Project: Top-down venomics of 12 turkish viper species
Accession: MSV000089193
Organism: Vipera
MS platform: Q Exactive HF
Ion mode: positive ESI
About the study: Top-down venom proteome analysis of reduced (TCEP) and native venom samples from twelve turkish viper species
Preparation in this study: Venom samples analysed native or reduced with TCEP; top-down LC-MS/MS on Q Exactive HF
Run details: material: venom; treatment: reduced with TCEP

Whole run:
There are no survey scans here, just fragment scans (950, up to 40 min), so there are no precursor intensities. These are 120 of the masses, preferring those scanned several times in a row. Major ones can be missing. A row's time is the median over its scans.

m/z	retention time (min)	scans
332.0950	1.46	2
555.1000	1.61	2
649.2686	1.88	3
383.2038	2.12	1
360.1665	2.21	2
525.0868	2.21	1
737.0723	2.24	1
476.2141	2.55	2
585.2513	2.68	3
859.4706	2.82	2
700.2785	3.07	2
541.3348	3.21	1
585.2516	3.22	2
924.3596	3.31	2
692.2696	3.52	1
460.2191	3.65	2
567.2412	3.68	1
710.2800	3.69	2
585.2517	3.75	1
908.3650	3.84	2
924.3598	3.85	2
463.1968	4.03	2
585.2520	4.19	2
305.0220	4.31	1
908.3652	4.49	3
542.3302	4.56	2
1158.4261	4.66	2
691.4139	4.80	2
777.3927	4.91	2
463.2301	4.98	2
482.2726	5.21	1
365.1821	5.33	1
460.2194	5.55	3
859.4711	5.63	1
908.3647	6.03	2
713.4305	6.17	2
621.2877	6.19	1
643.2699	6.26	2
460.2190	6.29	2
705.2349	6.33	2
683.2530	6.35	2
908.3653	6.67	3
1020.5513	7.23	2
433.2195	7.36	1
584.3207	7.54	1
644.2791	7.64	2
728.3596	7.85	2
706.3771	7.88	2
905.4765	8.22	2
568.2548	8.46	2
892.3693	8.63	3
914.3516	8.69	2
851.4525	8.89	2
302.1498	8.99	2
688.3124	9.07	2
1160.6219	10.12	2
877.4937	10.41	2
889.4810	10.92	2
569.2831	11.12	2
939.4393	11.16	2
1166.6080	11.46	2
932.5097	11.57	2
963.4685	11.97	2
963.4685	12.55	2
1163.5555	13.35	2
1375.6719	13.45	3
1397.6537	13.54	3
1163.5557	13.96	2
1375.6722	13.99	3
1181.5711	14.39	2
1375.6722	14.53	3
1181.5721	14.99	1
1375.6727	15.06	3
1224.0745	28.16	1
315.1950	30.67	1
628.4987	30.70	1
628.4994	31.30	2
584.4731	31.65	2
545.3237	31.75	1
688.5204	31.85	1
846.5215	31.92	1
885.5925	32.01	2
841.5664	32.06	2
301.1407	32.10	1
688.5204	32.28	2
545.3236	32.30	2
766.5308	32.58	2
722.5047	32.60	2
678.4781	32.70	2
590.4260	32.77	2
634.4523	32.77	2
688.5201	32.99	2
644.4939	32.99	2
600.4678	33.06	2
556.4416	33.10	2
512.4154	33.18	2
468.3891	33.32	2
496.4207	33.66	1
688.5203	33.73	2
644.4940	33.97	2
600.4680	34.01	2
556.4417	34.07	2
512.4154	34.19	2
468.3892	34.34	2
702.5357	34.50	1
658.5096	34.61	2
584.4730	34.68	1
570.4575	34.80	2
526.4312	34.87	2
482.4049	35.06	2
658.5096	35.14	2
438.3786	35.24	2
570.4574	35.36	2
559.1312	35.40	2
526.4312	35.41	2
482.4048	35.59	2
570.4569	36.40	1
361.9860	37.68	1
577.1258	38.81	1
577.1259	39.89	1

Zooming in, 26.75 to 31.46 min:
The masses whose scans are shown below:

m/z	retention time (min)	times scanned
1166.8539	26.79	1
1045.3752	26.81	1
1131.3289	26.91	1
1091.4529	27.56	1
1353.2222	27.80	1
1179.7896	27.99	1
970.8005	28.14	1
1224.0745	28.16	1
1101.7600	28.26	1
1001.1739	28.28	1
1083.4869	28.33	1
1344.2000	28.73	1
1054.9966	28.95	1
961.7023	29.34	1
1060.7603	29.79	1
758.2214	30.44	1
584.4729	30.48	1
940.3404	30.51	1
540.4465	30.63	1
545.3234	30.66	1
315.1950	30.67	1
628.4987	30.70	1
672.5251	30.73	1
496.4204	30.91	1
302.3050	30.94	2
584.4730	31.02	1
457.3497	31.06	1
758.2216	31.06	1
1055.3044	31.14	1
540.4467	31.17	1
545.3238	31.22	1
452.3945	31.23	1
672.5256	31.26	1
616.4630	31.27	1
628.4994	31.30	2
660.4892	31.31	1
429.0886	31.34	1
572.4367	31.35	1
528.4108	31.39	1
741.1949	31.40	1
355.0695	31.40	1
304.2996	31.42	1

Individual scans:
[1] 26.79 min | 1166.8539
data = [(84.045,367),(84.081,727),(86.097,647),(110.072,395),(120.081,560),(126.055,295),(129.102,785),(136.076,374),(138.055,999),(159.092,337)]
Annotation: Fragments with one fitting formula: 159.092 C10H11N2+, 129.102 C6H13N2O+, 126.055 C6H8NO2+, 120.081 C8H10N+, 110.072 C5H8N3+, 86.097 C5H12N+, 84.081 C5H10N+, 84.045 C4H6NO+. Commonly read as 159.092 (tryptophan immonium), 120.081 (phenylalanine immonium), 110.072 (histidine immonium), though other structures fit. No confident formula. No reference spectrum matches.

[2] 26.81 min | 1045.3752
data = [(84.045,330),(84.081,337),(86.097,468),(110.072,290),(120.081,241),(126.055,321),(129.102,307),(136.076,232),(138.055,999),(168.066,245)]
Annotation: Fragments with one fitting formula: 129.102 C6H13N2O+, 126.055 C6H8NO2+, 120.081 C8H10N+, 110.072 C5H8N3+, 86.097 C5H12N+, 84.081 C5H10N+, 84.045 C4H6NO+. Commonly read as 120.081 (phenylalanine immonium), 110.072 (histidine immonium), 86.097 (leucine or isoleucine immonium), though other structures fit. No confident formula. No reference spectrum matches.

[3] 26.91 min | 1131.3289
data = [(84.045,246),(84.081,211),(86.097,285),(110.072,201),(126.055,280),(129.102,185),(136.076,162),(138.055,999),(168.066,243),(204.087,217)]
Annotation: Fragments with one fitting formula: 129.102 C6H13N2O+, 126.055 C6H8NO2+, 110.072 C5H8N3+, 86.097 C5H12N+, 84.081 C5H10N+, 84.045 C4H6NO+. Commonly read as 110.072 (histidine immonium), 86.097 (leucine or isoleucine immonium), 84.081 (lysine or pipecolate immonium), though other structures fit. No confident formula. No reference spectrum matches.

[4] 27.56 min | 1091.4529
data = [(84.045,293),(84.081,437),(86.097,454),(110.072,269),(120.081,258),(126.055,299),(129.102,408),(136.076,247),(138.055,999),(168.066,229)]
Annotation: Fragments with one fitting formula: 129.102 C6H13N2O+, 126.055 C6H8NO2+, 120.081 C8H10N+, 110.072 C5H8N3+, 86.097 C5H12N+, 84.081 C5H10N+, 84.045 C4H6NO+. Commonly read as 120.081 (phenylalanine immonium), 110.072 (histidine immonium), 86.097 (leucine or isoleucine immonium), though other structures fit. No confident formula. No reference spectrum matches.

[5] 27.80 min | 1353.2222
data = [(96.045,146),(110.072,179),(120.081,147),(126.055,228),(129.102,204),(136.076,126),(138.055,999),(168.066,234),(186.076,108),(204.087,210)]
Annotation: Fragments with one fitting formula: 126.055 C6H8NO2+, 120.081 C8H10N+, 110.072 C5H8N3+, 96.045 C5H6NO+. Commonly read as 110.072 (histidine immonium), though other structures fit. No confident formula. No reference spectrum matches.

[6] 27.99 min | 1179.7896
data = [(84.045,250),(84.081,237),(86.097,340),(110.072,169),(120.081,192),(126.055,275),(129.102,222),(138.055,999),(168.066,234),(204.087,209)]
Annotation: Fragments with one fitting formula: 129.102 C6H13N2O+, 126.055 C6H8NO2+, 120.081 C8H10N+, 110.072 C5H8N3+, 86.097 C5H12N+, 84.081 C5H10N+, 84.045 C4H6NO+. Commonly read as 120.081 (phenylalanine immonium), 110.072 (histidine immonium), 86.097 (leucine or isoleucine immonium), though other structures fit. No confident formula. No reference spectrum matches.

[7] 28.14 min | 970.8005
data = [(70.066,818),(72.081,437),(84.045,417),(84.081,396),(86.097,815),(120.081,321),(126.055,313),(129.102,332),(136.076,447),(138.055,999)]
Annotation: Fragments with one fitting formula: 126.055 C6H8NO2+, 120.081 C8H10N+, 86.097 C5H12N+, 84.081 C5H10N+, 84.045 C4H6NO+, 72.081 C4H10N+, 70.066 C4H8N+. Commonly read as 120.081 (phenylalanine immonium), 86.097 (leucine or isoleucine immonium), 84.081 (lysine or pipecolate immonium), though other structures fit. No confident formula. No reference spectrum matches.

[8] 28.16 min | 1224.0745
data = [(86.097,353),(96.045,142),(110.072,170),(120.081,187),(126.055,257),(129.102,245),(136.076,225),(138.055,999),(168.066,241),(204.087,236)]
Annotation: Fragments with one fitting formula: 129.102 C6H13N2O+, 126.055 C6H8NO2+, 120.081 C8H10N+, 110.072 C5H8N3+, 96.045 C5H6NO+, 86.097 C5H12N+. Commonly read as 120.081 (phenylalanine immonium), 110.072 (histidine immonium), 86.097 (leucine or isoleucine immonium), though other structures fit. No confident formula. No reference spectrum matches.

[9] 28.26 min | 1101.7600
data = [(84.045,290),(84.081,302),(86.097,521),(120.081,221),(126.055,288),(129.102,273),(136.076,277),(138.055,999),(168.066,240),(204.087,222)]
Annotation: Fragments with one fitting formula: 126.055 C6H8NO2+, 120.081 C8H10N+, 86.097 C5H12N+, 84.081 C5H10N+, 84.045 C4H6NO+. Commonly read as 120.081 (phenylalanine immonium), 86.097 (leucine or isoleucine immonium), 84.081 (lysine or pipecolate immonium), though other structures fit. No confident formula. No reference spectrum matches.

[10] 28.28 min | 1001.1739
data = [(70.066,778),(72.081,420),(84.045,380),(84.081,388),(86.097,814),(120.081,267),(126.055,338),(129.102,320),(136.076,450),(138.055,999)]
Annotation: Fragments with one fitting formula: 126.055 C6H8NO2+, 120.081 C8H10N+, 86.097 C5H12N+, 84.081 C5H10N+, 84.045 C4H6NO+, 72.081 C4H10N+, 70.066 C4H8N+. Commonly read as 120.081 (phenylalanine immonium), 86.097 (leucine or isoleucine immonium), 84.081 (lysine or pipecolate immonium), though other structures fit. No confident formula. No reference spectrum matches.

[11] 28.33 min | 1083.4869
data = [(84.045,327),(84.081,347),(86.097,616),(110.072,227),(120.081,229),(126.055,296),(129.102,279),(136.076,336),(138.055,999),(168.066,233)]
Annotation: Fragments with one fitting formula: 126.055 C6H8NO2+, 120.081 C8H10N+, 110.072 C5H8N3+, 86.097 C5H12N+, 84.081 C5H10N+, 84.045 C4H6NO+. Commonly read as 120.081 (phenylalanine immonium), 110.072 (histidine immonium), 86.097 (leucine or isoleucine immonium), though other structures fit. No confident formula. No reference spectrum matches.

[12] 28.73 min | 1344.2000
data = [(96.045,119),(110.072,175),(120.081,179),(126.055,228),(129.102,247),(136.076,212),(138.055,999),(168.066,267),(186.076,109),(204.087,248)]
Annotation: Fragments with one fitting formula: 129.102 C6H13N2O+, 126.055 C6H8NO2+, 120.081 C8H10N+, 110.072 C5H8N3+, 96.045 C5H6NO+. Commonly read as 120.081 (phenylalanine immonium), 110.072 (histidine immonium), though other structures fit. No confident formula. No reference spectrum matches.

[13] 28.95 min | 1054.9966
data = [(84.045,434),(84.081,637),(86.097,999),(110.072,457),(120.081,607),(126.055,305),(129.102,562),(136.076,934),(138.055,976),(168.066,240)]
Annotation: Fragments with one fitting formula: 129.102 C6H13N2O+, 126.055 C6H8NO2+, 120.081 C8H10N+, 110.072 C5H8N3+, 86.097 C5H12N+, 84.081 C5H10N+, 84.045 C4H6NO+. Commonly read as 120.081 (phenylalanine immonium), 110.072 (histidine immonium), 86.097 (leucine or isoleucine immonium), though other structures fit. No confident formula. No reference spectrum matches.

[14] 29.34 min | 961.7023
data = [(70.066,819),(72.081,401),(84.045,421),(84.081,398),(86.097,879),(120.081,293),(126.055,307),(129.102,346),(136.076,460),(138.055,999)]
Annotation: Fragments with one fitting formula: 129.102 C6H13N2O+, 126.055 C6H8NO2+, 120.081 C8H10N+, 86.097 C5H12N+, 84.081 C5H10N+, 84.045 C4H6NO+, 72.081 C4H10N+, 70.066 C4H8N+. Commonly read as 120.081 (phenylalanine immonium), 86.097 (leucine or isoleucine immonium), 84.081 (lysine or pipecolate immonium), though other structures fit. No confident formula. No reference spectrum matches.

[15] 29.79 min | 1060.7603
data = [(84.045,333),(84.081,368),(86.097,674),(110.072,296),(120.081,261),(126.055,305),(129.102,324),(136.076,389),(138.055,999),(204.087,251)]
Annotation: Fragments with one fitting formula: 126.055 C6H8NO2+, 120.081 C8H10N+, 110.072 C5H8N3+, 86.097 C5H12N+, 84.081 C5H10N+, 84.045 C4H6NO+. Commonly read as 120.081 (phenylalanine immonium), 110.072 (histidine immonium), 86.097 (leucine or isoleucine immonium), though other structures fit. No confident formula. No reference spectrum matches.

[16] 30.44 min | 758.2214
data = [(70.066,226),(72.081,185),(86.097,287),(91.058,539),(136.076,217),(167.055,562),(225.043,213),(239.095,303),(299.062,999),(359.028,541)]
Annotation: Reads as siloxane background ion.

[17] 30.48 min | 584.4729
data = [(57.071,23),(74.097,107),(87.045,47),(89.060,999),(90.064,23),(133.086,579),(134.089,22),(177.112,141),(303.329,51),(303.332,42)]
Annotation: [M+NH4]+ of C30H62O9; a weak lead is CCCCCCCCCCCCCCOCCOCCOCCOCCOCCOCCOCCOCCO or something close to it. Likely class: Organooxygen compounds.
Annotated peaks: 177.112 C8H17O4+; 133.086 C6H13O3+; 89.060 C4H9O2+; 87.045 C4H7O2+

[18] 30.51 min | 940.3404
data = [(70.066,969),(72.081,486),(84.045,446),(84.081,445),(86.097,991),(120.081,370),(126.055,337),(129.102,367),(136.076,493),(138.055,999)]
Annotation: Fragments with one fitting formula: 126.055 C6H8NO2+, 120.081 C8H10N+, 86.097 C5H12N+, 84.081 C5H10N+, 84.045 C4H6NO+, 72.081 C4H10N+, 70.066 C4H8N+. Commonly read as 120.081 (phenylalanine immonium), 86.097 (leucine or isoleucine immonium), 84.081 (lysine or pipecolate immonium), though other structures fit. No confident formula. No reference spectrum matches.

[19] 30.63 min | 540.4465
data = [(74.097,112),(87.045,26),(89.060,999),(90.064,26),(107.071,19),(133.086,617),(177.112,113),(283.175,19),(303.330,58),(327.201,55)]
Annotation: Ion C28H62NO8+, likely [M+NH4]+ of C28H58O8; structure open. Likely class: Organooxygen compounds.
Annotated peaks: 327.201 C14H31O8+
Chance of each structure for C28H58O8 [M+NH4]+: CCCCCCCCCCCCCCOCCOCCOCCOCCOCCOCCOCCO (0.25); CCCCCCCCCCCCC(C)OCCOCCOCCOCCOCCOCCOCCO (in silico) (0.08); something else (0.67)

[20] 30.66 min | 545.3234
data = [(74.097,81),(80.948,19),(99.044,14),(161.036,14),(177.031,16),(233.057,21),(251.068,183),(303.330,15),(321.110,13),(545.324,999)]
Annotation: Fragments with one fitting formula: 99.044 C5H7O2+, 74.097 C4H12N+. No confident formula. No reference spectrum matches.

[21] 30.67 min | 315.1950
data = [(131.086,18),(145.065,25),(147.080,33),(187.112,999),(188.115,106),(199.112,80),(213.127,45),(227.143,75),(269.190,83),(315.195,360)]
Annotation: 1,4a-dimethyl-9-oxo-7-propan-2-yl-3,4,10,10a-tetrahydro-2H-phenanthrene-1-carboxylic acid, C20H26O3, [M+H]+, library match (level 2). SMILES CC(C)c1ccc2c(c1)C(=O)CC1C(C)(C(=O)O)CCCC21C A positional isomer or stereoisomer could give the same spectrum. Class: Prenol lipids.
Annotated peaks: 315.195 C20H27O3+ precursor; 269.190 C19H25O+ loss of CH2O2; 227.143 C16H19O+ loss of C4H8O2; 213.127 C15H17O+; 199.112 C14H15O+; 187.112 C13H15O+; 147.080 C10H11O+; 145.065 C10H9O+; 131.086 C10H11+

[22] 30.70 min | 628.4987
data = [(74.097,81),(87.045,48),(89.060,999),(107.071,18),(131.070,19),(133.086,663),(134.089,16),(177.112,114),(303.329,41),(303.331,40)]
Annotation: [M+NH4]+ of C32H66O10; a weak lead is CCCCCCCCCCCCCCOCCOCCOCCOCCOCCOCCOCCOCCOCCO or something close to it. Likely class: Organooxygen compounds.
Annotated peaks: 177.112 C8H17O4+; 133.086 C6H13O3+; 89.060 C4H9O2+; 87.045 C4H7O2+

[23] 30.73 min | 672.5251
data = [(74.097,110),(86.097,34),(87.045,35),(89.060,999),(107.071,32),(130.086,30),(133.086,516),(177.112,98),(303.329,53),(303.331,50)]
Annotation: Likely CCCCCCCCCCCCCCOCCOCCOCCOCCOCCOCCOCCOCCOCCOCCO or a close isomer (C34H70O11, [M+NH4]+). Likely class: Organooxygen compounds.
Annotated peaks: 177.112 C8H17O4+; 133.086 C6H13O3+; 89.060 C4H9O2+

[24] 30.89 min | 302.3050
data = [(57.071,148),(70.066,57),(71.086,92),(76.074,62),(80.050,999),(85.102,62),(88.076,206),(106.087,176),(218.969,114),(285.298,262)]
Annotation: Composition C18H40NO2+; not identified further.

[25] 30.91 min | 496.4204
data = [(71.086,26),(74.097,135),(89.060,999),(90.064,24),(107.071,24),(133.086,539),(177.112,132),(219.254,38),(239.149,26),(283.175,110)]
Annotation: Ion C26H58NO7+, likely [M+NH4]+ of C26H54O7; structure open. Likely class: Organooxygen compounds.
Annotated peaks: 283.175 C12H27O7+

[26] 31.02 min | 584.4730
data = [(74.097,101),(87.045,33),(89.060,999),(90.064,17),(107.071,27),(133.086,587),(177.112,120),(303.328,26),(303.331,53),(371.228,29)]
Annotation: [M+NH4]+ of C30H62O9; a weak lead is CCCCCCCCCCCCCCOCCOCCOCCOCCOCCOCCOCCOCCO or something close to it. Likely class: Organooxygen compounds.
Annotated peaks: 177.112 C8H17O4+; 133.086 C6H13O3+; 89.060 C4H9O2+

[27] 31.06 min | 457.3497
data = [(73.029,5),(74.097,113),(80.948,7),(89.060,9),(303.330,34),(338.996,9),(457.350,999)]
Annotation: Composition C24H50NaO6+; not identified further. This ion alone may not settle the call.

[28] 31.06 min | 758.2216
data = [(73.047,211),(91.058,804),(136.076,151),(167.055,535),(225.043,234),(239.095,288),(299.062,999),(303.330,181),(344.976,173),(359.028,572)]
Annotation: Reads as siloxane background ion.

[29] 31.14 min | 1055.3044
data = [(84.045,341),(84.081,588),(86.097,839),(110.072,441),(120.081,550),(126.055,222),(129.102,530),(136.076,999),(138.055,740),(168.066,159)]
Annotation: Fragments with one fitting formula: 120.081 C8H10N+, 110.072 C5H8N3+, 86.097 C5H12N+, 84.081 C5H10N+, 84.045 C4H6NO+. Commonly read as 120.081 (phenylalanine immonium), 110.072 (histidine immonium), 86.097 (leucine or isoleucine immonium), though other structures fit. No confident formula. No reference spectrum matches.

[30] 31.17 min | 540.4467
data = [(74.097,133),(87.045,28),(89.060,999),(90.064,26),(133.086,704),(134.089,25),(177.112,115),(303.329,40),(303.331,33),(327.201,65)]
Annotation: Ion C28H62NO8+, likely [M+NH4]+ of C28H58O8; structure open. Likely class: Organooxygen compounds.
Annotated peaks: 327.201 C14H31O8+
Chance of each structure for C28H58O8 [M+NH4]+: CCCCCCCCCCCCCCOCCOCCOCCOCCOCCOCCOCCO (0.25); CCCCCCCCCCCCC(C)OCCOCCOCCOCCOCCOCCOCCO (in silico) (0.08); something else (0.67)

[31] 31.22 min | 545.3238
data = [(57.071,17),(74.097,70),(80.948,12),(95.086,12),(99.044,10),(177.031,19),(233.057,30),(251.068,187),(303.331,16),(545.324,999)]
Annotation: Fragments with one fitting formula: 99.044 C5H7O2+, 95.086 C7H11+, 74.097 C4H12N+, 57.071 C4H9+. No confident formula. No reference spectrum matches.

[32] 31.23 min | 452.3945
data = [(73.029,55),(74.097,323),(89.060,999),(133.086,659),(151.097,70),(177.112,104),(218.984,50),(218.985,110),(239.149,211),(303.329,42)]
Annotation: Composition C24H54NO6+; not identified further. Likely class: Organooxygen compounds.
Annotated peaks: 239.149 C10H23O6+; 151.097 C6H15O4+; 73.029 C3H5O2+

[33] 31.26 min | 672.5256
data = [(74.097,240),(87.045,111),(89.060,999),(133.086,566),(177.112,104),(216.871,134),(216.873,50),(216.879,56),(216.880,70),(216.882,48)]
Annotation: Ion formula probably C34H74NO11+. Likely class: Organooxygen compounds.
Annotated peaks: 177.112 C8H17O4+; 133.086 C6H13O3+; 89.060 C4H9O2+; 87.045 C4H7O2+

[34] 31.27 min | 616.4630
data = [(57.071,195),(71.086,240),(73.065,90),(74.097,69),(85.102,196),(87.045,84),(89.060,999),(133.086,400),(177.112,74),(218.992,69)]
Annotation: Composition C30H66NO11+; not identified further. Likely class: Organooxygen compounds.
Annotated peaks: 177.112 C8H17O4+; 133.086 C6H13O3+; 89.060 C4H9O2+; 87.045 C4H7O2+; 85.102 C6H13+; 73.065 C4H9O+; 71.086 C5H11+; 57.071 C4H9+

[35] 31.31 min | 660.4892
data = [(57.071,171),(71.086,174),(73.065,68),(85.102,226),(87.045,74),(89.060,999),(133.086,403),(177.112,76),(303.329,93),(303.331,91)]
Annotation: [M+NH4]+ of C32H66O12; a weak lead is CCCCCCCCCCOCCOCCOCCOCCOCCOCCOCCOCCOCCOCCOCCO or something close to it. Likely class: Organooxygen compounds.
Annotated peaks: 177.112 C8H17O4+; 133.086 C6H13O3+; 89.060 C4H9O2+; 87.045 C4H7O2+; 85.102 C6H13+; 73.065 C4H9O+; 71.086 C5H11+; 57.071 C4H9+

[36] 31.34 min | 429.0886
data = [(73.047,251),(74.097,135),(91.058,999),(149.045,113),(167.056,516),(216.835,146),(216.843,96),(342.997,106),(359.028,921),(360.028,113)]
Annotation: Reads as siloxane background ion.

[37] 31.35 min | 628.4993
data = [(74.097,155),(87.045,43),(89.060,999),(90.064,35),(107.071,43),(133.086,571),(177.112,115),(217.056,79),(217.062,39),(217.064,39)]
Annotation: [M+NH4]+ of C32H66O10; a weak lead is CCCCCCCCCCCCCCOCCOCCOCCOCCOCCOCCOCCOCCOCCO or something close to it. Likely class: Organooxygen compounds.
Annotated peaks: 217.056 C5H13O9+; 177.112 C8H17O4+; 133.086 C6H13O3+; 107.071 C4H11O3+; 89.060 C4H9O2+; 87.045 C4H7O2+

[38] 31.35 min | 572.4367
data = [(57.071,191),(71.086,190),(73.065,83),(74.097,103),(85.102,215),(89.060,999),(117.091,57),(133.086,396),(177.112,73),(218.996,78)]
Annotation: Composition C28H62NO10+; not identified further. Likely class: Organooxygen compounds.
Annotated peaks: 177.112 C8H17O4+; 133.086 C6H13O3+; 117.091 C6H13O2+; 89.060 C4H9O2+; 85.102 C6H13+; 73.065 C4H9O+; 71.086 C5H11+; 57.071 C4H9+

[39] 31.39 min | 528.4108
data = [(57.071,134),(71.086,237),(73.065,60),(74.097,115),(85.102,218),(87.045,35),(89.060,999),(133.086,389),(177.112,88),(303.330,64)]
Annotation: Likely CCCCCCCCCCOCCOCCOCCOCCOCCOCCOCCOCCO or a close isomer (C26H54O9, [M+NH4]+). Likely class: Organooxygen compounds.
Annotated peaks: 177.112 C8H17O4+; 133.086 C6H13O3+; 89.060 C4H9O2+; 85.102 C6H13+; 73.065 C4H9O+; 71.086 C5H11+; 57.071 C4H9+

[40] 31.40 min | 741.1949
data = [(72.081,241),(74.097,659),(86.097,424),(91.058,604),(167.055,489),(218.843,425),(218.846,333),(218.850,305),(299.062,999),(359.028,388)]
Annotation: Reads as siloxane background ion.

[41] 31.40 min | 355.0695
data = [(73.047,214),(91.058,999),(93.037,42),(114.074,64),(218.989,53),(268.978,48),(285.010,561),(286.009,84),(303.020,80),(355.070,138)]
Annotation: Reads as siloxane background ion.

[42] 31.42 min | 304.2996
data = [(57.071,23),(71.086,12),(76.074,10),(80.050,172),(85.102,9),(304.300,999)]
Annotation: [M]+ of C21H38N: Cetylpyridinium, CCCCCCCCCCCCCCCC[n+]1ccccc1, or an isomer much like it. Likely class: Pyridines and derivatives.
Annotated peaks: 304.300 C21H38N+ precursor; 85.102 C6H13+; 80.050 C5H6N+; 71.086 C5H11+; 57.071 C4H9+

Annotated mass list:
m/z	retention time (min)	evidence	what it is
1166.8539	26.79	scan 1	no label
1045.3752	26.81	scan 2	no label
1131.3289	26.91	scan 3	no label
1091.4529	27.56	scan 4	no label
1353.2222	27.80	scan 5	no label
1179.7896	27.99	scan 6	no label
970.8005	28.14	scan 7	no label
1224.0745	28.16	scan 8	no label
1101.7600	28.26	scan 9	no label
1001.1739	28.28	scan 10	no label
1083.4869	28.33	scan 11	no label
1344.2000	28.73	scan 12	no label
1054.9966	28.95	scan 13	no label
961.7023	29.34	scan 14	no label
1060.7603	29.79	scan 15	no label
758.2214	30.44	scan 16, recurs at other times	probably a siloxane background ion (perhaps background, or a peak's tail)
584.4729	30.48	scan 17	tentatively CCCCCCCCCCCCCCOCCOCCOCCOCCOCCOCCOCCOCCO or an isomer, C30H62O9 [M+NH4]+, usually a lab contaminant
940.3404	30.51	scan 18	no label
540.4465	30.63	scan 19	probably C28H58O8 [M+NH4]+, in a PEG-type series, so probably a contaminant
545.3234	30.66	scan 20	no label
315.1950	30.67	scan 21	putatively 1,4a-dimethyl-9-oxo-7-propan-2-yl-3,4,10,10a-tetrahydro-2H-phenanthrene-1-carboxylic acid, C20H26O3 [M+H]+
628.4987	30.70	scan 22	tentatively CCCCCCCCCCCCCCOCCOCCOCCOCCOCCOCCOCCOCCOCCO or an isomer, C32H66O10 [M+NH4]+, usually a lab contaminant
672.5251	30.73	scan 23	likely CCCCCCCCCCCCCCOCCOCCOCCOCCOCCOCCOCCOCCOCCOCCO or an isomer, C34H70O11 [M+NH4]+, usually a lab contaminant
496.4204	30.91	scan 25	probably C26H54O7 [M+NH4]+, in a PEG-type series, so probably a contaminant
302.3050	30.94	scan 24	probably C18H40NO2+
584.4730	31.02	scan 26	tentatively CCCCCCCCCCCCCCOCCOCCOCCOCCOCCOCCOCCOCCO or an isomer, C30H62O9 [M+NH4]+, usually a lab contaminant
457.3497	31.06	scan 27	probably C24H50NaO6+
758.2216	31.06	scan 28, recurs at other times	probably a siloxane background ion (perhaps background, or a peak's tail)
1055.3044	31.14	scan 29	no label
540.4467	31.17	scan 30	probably C28H58O8 [M+NH4]+, in a PEG-type series, so probably a contaminant
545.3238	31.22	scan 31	no label
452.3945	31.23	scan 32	C24H54NO6+, in a PEG-type series, so probably a contaminant
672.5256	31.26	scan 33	tentatively C34H74NO11+, in a PEG-type series, so probably a contaminant
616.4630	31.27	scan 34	C30H66NO11+
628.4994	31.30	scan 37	tentatively CCCCCCCCCCCCCCOCCOCCOCCOCCOCCOCCOCCOCCOCCO or an isomer, C32H66O10 [M+NH4]+, usually a lab contaminant
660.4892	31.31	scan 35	tentatively CCCCCCCCCCOCCOCCOCCOCCOCCOCCOCCOCCOCCOCCOCCO or an isomer, C32H66O12 [M+NH4]+, usually a lab contaminant
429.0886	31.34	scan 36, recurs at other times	probably a siloxane background ion (perhaps background, or a peak's tail)
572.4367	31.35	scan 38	C28H62NO10+
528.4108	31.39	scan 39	likely CCCCCCCCCCOCCOCCOCCOCCOCCOCCOCCOCCO or an isomer, C26H54O9 [M+NH4]+, usually a lab contaminant
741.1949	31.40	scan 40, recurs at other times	probably a siloxane background ion (perhaps background, or a peak's tail)
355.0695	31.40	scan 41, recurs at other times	probably a siloxane background ion (perhaps background, or a peak's tail)
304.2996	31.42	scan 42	Cetylpyridinium or an isomer, C21H38N [M]+, usually a lab contaminant